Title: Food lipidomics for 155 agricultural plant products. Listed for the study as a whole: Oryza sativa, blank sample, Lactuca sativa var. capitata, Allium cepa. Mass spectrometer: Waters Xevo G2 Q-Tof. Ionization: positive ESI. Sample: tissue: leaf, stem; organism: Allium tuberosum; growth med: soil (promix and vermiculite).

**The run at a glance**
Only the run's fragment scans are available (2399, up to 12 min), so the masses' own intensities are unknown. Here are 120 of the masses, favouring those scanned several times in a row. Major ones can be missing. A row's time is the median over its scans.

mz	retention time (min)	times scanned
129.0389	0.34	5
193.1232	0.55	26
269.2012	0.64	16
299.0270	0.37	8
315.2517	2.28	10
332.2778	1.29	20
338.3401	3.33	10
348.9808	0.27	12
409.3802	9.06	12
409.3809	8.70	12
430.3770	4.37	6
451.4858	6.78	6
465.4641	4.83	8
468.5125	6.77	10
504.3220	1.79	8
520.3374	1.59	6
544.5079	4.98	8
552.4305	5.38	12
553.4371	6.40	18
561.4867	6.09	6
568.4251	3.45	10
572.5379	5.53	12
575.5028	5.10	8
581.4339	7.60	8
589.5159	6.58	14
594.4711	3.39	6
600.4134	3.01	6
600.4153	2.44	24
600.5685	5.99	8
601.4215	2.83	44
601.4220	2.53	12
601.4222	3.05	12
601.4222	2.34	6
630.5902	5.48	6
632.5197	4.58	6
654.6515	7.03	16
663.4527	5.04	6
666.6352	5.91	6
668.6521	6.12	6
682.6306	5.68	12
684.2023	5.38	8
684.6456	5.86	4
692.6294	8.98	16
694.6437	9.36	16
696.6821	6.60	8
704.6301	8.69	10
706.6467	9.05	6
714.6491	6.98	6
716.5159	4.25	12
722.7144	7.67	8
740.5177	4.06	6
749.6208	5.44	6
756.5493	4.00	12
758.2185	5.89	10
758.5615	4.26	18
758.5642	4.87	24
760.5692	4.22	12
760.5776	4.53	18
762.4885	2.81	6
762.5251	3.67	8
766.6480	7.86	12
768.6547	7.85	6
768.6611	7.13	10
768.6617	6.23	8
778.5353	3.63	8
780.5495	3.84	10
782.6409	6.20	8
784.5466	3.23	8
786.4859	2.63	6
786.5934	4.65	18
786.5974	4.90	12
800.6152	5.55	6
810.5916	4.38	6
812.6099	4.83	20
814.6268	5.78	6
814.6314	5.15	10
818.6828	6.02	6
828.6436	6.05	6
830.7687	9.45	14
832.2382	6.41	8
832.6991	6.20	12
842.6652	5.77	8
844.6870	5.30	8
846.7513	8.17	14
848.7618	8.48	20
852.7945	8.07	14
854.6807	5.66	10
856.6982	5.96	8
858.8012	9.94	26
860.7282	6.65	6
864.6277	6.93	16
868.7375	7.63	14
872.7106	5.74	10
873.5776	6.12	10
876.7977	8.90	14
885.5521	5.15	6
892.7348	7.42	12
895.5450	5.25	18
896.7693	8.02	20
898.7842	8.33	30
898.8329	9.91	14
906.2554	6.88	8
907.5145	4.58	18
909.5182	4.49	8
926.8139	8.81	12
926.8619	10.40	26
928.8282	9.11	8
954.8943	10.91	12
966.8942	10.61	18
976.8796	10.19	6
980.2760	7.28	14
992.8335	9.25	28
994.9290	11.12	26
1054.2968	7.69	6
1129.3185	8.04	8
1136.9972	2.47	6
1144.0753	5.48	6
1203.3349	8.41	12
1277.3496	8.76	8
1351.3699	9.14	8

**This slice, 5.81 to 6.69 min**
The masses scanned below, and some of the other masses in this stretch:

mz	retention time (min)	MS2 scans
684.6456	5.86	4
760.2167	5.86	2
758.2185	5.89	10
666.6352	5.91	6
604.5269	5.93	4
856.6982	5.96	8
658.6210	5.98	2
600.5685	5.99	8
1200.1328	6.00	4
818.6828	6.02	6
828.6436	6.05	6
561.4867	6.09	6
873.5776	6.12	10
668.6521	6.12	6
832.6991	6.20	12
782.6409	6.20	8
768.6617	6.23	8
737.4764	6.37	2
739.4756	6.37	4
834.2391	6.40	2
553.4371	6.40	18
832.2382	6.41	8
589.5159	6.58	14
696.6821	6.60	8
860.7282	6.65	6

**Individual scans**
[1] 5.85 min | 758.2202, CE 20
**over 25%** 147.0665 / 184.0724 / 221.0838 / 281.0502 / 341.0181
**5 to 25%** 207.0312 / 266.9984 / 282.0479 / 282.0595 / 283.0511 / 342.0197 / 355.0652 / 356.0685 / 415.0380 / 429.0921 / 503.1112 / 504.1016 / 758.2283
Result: Reads as siloxane background ion. A better scan would help confirm this. Estimated probability 0.93.

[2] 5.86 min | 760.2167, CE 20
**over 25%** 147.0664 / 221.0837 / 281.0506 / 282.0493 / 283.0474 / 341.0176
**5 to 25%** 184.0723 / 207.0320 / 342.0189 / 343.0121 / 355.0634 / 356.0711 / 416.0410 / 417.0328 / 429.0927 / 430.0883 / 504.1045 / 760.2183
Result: Reads as siloxane background ion. Estimated probability 0.95.

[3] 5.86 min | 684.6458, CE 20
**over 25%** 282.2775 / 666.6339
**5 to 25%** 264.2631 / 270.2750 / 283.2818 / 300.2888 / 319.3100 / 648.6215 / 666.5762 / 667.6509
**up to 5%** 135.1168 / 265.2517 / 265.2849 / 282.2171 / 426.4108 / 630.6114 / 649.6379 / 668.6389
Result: Ion C42H86NO5+, likely [M+H]+ of C42H85NO5; structure open. Estimated probability 0.95.
Fragment ions: 666.6339 C42H84NO4+ (loss of H2O) | 648.6215 C42H82NO3+ (loss of 2 H2O) | 630.6114 C42H80NO2+ (loss of 3 H2O) | 300.2888 C18H38NO2+ | 282.2775 C18H36NO+

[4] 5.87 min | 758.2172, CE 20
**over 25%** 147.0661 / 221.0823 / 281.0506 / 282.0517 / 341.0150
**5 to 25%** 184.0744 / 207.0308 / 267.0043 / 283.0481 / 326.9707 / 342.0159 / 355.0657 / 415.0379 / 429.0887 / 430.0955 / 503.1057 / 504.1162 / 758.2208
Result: Reads as siloxane background ion. Estimated probability 0.95.

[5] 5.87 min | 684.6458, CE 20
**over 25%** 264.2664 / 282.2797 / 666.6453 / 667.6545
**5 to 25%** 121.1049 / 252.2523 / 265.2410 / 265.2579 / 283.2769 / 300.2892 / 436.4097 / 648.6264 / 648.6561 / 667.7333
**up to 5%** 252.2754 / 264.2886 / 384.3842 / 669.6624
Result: Ion formula C42H86NO5+; adduct and structure open. A better scan would help confirm this. Estimated probability 0.90.
Fragment ions: 666.6453 C42H84NO4+ (loss of H2O) | 648.6264 C42H82NO3+ (loss of 2 H2O) | 384.3842 C24H50NO2+ | 300.2892 C18H38NO2+ | 282.2797 C18H36NO+ | 264.2664 C18H34N+

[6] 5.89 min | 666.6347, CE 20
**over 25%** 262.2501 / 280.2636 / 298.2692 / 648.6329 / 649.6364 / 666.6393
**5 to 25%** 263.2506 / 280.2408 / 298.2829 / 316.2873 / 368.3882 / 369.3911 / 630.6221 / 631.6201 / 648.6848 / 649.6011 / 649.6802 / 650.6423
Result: A weak lead: Cer 42:1;O3, C42H83NO4, [M+H]+. Estimated probability 0.52.
Fragment ions: 666.6393 C42H84NO4+ precursor | 648.6329 C42H82NO3+ (loss of H2O) | 630.6221 C42H80NO2+ (loss of 2 H2O) | 368.3882 C24H50NO+ | 316.2873 C18H38NO3+ | 280.2636 C18H34NO+ | 262.2501 C18H32N+

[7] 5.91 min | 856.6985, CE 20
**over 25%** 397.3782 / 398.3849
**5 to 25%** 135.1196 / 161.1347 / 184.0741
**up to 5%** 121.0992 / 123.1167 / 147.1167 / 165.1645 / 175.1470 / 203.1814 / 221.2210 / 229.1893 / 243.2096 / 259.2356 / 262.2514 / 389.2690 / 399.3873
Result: C53H90O7, [M+NH4]+: *OCC1OC(OC2CCC3(C)C(=CCC4C3CCC3(C)C(C(C)CCC(CC)C(C)C)CCC43)C2)C(O)C(O)C1O with * = one 18:2 acyl chain or an isomer (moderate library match).
Fragment ions: 397.3782 C29H49+ | 389.2690 C24H37O4+ | 262.2514 C18H32N+ | 243.2096 C18H27+ | 203.1814 C15H23+ | 175.1470 C13H19+ | 165.1645 C12H21+ | 147.1167 C11H15+ | 123.1167 C9H15+

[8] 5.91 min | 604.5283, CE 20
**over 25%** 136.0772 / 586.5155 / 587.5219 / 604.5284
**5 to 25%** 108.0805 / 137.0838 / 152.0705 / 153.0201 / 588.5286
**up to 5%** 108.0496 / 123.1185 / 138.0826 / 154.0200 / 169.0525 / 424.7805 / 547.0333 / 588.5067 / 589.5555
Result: Formula only (level 4): C38H69NO4, [M+H]+.
Fragment ions: 604.5284 C38H70NO4+ precursor | 586.5155 C38H68NO3+ (loss of H2O) | 152.0705 C8H10NO2+ | 136.0772 C8H10NO+ | 108.0805 C7H10N+

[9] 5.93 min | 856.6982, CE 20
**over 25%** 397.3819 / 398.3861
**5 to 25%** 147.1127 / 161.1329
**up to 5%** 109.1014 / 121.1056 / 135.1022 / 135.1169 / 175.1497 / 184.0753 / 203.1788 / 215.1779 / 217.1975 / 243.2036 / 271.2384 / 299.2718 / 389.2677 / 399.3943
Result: [M+NH4]+ of C53H90O7. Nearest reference: *OCC1OC(OC2CCC3(C)C(=CCC4C3CCC3(C)C(C(C)CCC(CC)C(C)C)CCC43)C2)C(O)C(O)C1O with * = one 18:2 acyl chain; the fit is partial. The chain is known only by its carbons and double bonds.
Fragment ions: 397.3819 C29H49+ | 389.2677 C24H37O4+ | 203.1788 C15H23+ | 184.0753 C12H10NO+ | 175.1497 C13H19+ | 161.1329 C12H17+ | 135.1169 C10H15+ | 109.1014 C8H13+

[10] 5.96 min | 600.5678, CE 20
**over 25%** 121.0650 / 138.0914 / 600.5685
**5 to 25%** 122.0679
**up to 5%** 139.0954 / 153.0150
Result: Tentatively N-[2-(4-hydroxyphenyl)ethyl]dotriacontanamide, CCCCCCCCCCCCCCCCCCCCCCCCCCCCCCCC(=O)NCCc1ccc(O)cc1 or a related isomer (C40H73NO2, [M+H]+). Estimated probability 0.69.
Fragment ions: 600.5685 C40H74NO2+ precursor | 138.0914 C8H12NO+ | 121.0650 C8H9O+

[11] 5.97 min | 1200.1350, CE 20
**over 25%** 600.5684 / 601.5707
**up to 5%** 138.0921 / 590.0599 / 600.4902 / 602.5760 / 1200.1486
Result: Comes out with scan 10, and the two masses fit one molecule, C40H73NO2, as [M+H]+ there and [2M+H]+ here. So this ion is probably C80H147N2O4+.

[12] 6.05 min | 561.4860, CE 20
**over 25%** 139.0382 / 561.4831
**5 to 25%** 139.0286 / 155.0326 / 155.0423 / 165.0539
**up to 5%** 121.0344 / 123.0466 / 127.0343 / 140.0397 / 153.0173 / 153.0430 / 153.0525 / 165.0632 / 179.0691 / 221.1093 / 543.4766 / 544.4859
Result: Tentative composition C36H65O4+. Estimated probability 0.86. Class: Organooxygen compounds.
Fragment ions: 561.4831 C36H65O4+ precursor | 543.4766 C36H63O3+ (loss of H2O) | 165.0539 C9H9O3+ | 155.0326 C7H7O4+ | 139.0382 C7H7O3+

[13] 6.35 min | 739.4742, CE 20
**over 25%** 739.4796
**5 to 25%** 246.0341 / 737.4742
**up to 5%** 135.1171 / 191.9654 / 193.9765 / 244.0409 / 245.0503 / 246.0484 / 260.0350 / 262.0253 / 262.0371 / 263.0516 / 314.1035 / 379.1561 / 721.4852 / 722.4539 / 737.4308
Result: Precursor loses NH3 to 722.4539.

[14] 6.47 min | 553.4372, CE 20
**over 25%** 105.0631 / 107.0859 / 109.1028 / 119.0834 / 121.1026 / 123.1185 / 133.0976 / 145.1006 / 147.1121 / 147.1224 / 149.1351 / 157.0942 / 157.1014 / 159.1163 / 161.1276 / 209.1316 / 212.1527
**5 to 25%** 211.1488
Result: Tentative composition C40H57O+. Some main peaks are unassigned, so the spectrum may be mixed.

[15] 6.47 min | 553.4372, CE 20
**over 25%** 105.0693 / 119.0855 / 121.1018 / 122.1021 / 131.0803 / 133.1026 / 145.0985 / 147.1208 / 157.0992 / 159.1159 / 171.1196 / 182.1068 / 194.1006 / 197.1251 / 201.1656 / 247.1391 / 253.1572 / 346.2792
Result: Ion formula C40H57O+; adduct and structure open. A better scan would help confirm this. Some main peaks are unassigned, so the spectrum may be mixed.

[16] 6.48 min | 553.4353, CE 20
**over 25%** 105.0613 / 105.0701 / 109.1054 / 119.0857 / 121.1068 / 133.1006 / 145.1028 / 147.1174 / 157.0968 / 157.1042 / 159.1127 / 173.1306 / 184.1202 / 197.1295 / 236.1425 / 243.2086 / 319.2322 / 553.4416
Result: Ion formula C40H57O+; adduct and structure open. A better scan would help confirm this. Some main peaks are unassigned, so the spectrum may be mixed.

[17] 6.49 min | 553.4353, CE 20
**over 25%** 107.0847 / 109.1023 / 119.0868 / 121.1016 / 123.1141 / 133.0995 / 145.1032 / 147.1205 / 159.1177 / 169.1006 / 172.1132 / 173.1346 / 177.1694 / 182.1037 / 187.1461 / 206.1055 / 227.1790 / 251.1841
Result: Ion formula C40H57O+; adduct and structure open. A better scan would help confirm this. Some main peaks are unassigned, so the spectrum may be mixed.

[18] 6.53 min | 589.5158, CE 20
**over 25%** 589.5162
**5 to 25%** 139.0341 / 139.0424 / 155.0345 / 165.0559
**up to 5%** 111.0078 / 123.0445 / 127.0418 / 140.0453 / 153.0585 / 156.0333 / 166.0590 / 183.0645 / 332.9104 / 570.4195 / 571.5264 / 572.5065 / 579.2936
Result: Tentative composition C38H69O4+. A better scan would help confirm this.

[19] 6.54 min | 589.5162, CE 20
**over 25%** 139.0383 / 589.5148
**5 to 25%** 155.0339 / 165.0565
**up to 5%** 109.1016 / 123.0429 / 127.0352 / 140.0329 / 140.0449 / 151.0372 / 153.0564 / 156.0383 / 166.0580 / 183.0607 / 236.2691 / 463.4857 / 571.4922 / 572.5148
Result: Tentative composition C38H69O4+. Estimated probability 0.84.
Fragment ions: 589.5148 C38H69O4+ precursor | 165.0565 C9H9O3+ | 155.0339 C7H7O4+ | 153.0564 C8H9O3+ | 151.0372 C8H7O3+ | 139.0383 C7H7O3+

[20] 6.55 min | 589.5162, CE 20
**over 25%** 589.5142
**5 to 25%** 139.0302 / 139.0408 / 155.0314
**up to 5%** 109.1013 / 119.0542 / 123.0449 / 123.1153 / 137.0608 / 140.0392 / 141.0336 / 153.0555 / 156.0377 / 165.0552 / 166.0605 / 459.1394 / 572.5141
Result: Tentative composition C38H69O4+. Estimated probability 0.84.
Fragment ions: 589.5142 C38H69O4+ precursor | 165.0552 C9H9O3+ | 153.0555 C8H9O3+ | 139.0408 C7H7O3+ | 137.0608 C8H9O2+

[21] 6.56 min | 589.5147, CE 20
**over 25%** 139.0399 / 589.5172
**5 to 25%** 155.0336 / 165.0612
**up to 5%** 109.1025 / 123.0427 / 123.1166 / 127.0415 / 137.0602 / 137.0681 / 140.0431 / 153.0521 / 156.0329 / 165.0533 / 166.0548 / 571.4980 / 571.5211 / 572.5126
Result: Tentative composition C38H69O4+. Estimated probability 0.84.
Fragment ions: 589.5172 C38H69O4+ precursor | 165.0533 C9H9O3+ | 155.0336 C7H7O4+ | 139.0399 C7H7O3+ | 123.1166 C9H15+ | 109.1025 C8H13+

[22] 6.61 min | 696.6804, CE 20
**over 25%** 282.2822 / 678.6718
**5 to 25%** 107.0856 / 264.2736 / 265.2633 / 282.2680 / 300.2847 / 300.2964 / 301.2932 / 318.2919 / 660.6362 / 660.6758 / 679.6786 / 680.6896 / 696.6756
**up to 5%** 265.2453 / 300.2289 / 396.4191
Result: A weak lead: Cer 44:0;O3, C44H89NO4, [M+H]+. Estimated probability 0.56.
Fragment ions: 678.6718 C44H88NO3+ (loss of H2O) | 396.4191 C26H54NO+ | 282.2822 C18H36NO+ | 107.0856 C8H11+

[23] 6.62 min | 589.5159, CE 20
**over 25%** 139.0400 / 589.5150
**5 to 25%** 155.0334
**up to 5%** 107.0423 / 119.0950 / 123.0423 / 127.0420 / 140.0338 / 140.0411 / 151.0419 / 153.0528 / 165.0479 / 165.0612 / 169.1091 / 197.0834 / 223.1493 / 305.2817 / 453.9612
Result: Tentative composition C38H69O4+. Estimated probability 0.84.
Fragment ions: 589.5150 C38H69O4+ precursor | 155.0334 C7H7O4+ | 153.0528 C8H9O3+ | 139.0400 C7H7O3+

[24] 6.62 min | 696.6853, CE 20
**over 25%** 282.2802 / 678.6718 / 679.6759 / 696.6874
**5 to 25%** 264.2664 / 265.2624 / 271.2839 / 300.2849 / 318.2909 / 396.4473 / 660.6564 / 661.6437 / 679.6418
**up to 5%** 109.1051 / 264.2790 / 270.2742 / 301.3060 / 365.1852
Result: A weak lead: Cer 44:0;O3, C44H89NO4, [M+H]+. Estimated probability 0.55.
Fragment ions: 696.6874 C44H90NO4+ precursor | 678.6718 C44H88NO3+ (loss of H2O) | 661.6437 C44H85O3+ (loss of H2O + NH3) | 282.2802 C18H36NO+ | 264.2664 C18H34N+

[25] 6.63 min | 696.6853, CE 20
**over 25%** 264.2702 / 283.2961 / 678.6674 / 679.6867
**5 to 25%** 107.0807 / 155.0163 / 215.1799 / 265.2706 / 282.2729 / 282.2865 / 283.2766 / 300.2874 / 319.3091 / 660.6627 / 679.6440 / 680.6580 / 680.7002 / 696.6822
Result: Ion formula C44H90NO4+; adduct and structure open. A better scan would help confirm this.

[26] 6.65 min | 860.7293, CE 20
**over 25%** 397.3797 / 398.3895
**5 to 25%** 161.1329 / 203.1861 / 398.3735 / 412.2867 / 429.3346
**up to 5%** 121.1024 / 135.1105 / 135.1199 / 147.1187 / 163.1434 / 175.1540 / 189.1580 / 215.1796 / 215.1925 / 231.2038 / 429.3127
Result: Likely CCCCCCCCCCCCCCCCCC(=O)OCC1OC(OC2CCC3(C)C(=CCC4C3CCC3(C)C(C(C)CCC(CC)C(C)C)CCC43)C2)C(O)C(O)C1O or a close isomer (C53H94O7, [M+NH4]+). Estimated probability 0.74.
Candidates for C53H94O7 [M+NH4]+, with the chance of each: CCCCCCCCCCCCCCCCCC(=O)OCC1OC(OC2CCC3(C)C(=CCC4C3CCC3(C)C(C(C)CCC(CC)C(C)C)CCC43)C2)C(O)C(O)C1O, p=44% | other, p=56%
Fragment ions: 429.3346 C28H45O3+ | 429.3127 C31H41O+ | 412.2867 C26H38NO3+ | 397.3797 C29H49+ | 161.1329 C12H17+

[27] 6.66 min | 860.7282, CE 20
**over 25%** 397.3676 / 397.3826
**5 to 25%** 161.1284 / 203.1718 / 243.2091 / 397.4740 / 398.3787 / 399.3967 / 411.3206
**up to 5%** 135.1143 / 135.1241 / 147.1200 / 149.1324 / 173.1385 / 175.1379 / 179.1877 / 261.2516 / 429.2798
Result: Tentative composition C53H98NO7+. Estimated probability 0.89.
Fragment ions: 399.3967 C29H51+ | 398.3787 C28H48N+ | 397.3826 C29H49+ | 397.3676 C25H49O3+ | 243.2091 C18H27+

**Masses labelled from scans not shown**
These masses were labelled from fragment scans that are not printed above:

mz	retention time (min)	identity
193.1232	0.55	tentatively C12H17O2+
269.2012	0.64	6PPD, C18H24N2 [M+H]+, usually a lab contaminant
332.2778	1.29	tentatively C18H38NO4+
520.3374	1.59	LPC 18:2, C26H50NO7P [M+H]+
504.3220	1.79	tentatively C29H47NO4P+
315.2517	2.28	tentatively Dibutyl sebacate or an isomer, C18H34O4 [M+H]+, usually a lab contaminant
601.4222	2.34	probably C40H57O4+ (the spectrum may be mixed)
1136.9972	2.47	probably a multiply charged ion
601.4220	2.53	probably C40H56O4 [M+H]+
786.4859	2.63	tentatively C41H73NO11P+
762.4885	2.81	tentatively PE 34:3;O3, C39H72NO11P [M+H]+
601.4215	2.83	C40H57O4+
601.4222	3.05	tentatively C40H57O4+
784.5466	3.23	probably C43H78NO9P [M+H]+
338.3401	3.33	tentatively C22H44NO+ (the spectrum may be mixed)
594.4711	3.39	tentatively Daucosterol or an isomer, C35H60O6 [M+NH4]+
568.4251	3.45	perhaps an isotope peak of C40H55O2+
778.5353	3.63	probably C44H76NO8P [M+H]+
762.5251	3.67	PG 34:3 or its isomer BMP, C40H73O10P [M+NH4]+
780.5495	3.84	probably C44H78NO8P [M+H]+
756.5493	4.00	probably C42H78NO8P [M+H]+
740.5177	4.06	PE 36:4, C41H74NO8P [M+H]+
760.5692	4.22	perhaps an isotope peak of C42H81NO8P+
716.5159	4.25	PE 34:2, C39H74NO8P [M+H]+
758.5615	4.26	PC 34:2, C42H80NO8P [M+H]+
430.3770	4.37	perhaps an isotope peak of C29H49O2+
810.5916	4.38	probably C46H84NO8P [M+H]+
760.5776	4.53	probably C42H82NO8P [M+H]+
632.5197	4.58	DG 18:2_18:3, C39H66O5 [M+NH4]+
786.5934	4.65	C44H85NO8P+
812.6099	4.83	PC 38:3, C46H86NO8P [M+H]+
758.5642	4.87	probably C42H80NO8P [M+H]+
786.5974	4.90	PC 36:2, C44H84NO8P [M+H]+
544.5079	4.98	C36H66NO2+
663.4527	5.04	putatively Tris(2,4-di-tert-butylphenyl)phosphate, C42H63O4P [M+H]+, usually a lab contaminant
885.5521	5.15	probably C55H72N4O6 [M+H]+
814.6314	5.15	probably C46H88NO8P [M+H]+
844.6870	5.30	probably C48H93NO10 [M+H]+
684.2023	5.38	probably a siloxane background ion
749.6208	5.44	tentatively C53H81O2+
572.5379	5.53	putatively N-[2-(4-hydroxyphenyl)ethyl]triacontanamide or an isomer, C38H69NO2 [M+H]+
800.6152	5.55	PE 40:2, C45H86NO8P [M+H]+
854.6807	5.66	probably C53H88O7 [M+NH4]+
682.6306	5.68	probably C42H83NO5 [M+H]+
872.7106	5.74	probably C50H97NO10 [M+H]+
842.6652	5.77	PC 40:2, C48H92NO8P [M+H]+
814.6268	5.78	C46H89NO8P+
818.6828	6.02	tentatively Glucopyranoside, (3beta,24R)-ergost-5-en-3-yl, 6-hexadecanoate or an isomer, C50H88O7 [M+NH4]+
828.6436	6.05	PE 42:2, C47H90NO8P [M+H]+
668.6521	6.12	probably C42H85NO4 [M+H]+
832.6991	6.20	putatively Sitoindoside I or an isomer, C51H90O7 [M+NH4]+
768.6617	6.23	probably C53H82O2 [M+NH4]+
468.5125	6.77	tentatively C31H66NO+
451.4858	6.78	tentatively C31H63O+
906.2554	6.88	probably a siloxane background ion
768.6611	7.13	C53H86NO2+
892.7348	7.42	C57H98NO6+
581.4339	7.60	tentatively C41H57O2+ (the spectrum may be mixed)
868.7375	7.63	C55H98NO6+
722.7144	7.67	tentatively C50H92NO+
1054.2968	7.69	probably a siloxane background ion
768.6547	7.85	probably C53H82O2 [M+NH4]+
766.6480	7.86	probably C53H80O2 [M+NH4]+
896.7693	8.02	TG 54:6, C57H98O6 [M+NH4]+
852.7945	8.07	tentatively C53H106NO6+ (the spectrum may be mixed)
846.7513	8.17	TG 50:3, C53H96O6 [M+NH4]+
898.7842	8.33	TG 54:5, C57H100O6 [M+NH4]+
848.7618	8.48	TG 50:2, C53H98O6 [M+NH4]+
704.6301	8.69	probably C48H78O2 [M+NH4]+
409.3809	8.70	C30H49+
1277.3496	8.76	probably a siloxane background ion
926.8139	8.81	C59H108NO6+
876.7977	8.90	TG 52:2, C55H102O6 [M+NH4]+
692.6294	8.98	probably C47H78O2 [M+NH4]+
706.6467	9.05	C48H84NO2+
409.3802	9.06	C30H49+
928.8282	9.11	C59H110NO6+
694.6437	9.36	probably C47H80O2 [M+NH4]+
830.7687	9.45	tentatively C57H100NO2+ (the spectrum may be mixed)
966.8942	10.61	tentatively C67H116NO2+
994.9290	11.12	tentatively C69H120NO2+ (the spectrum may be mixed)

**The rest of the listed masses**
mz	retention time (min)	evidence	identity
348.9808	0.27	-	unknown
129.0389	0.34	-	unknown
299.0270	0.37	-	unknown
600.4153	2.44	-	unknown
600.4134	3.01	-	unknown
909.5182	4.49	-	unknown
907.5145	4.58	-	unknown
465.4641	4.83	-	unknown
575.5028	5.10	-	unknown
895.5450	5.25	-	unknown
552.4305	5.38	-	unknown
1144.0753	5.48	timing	probably [2M+H]+ of the molecule that gives 572.5379 (putatively N-[2-(4-hydroxyphenyl)ethyl]triacontanamide or an isomer)
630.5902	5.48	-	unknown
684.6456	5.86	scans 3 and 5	probably C42H85NO5 [M+H]+
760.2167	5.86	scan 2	probably a siloxane background ion
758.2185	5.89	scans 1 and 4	probably a siloxane background ion
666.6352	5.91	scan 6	tentatively Cer 42:1;O3, C42H83NO4 [M+H]+
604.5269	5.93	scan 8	probably C38H69NO4 [M+H]+
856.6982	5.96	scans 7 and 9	probably C53H90O7 [M+NH4]+
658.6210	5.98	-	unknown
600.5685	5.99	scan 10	tentatively N-[2-(4-hydroxyphenyl)ethyl]dotriacontanamide or an isomer, C40H73NO2 [M+H]+
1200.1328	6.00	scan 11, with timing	probably [2M+H]+ of the molecule that gives 600.5685 (C40H73NO2)
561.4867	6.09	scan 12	tentatively C36H65O4+
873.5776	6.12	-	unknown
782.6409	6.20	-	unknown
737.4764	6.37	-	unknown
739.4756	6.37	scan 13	unknown
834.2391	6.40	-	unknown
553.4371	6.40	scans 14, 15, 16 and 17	tentatively C40H57O+ (the spectrum may be mixed)
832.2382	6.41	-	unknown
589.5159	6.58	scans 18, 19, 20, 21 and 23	tentatively C38H69O4+
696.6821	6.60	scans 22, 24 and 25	tentatively Cer 44:0;O3, C44H89NO4 [M+H]+
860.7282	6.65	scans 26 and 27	likely CCCCCCCCCCCCCCCCCC(=O)OCC1OC(OC2CCC3(C)C(=CCC4C3CCC3(C)C(C(C)CCC(CC)C(C)C)CCC43)C2)C(O)C(O)C1O or an isomer, C53H94O7 [M+NH4]+
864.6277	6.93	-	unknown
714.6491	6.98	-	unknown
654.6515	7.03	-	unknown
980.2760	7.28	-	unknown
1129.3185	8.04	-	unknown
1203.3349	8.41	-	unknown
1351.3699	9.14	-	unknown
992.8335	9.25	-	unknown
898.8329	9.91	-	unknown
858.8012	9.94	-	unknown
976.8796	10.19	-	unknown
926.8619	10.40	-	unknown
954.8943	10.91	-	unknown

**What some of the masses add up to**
- At 5.53 min, 2 masses probably come from one molecule, putatively N-[2-(4-hydroxyphenyl)ethyl]triacontanamide or an isomer (C38H69NO2): 572.5379 [M+H]+ and 1144.0753 [2M+H]+.
- At 5.99 min, 2 masses probably come from one molecule, tentatively N-[2-(4-hydroxyphenyl)ethyl]dotriacontanamide or an isomer (C40H73NO2): 600.5685 [M+H]+ and 1200.1328 [2M+H]+.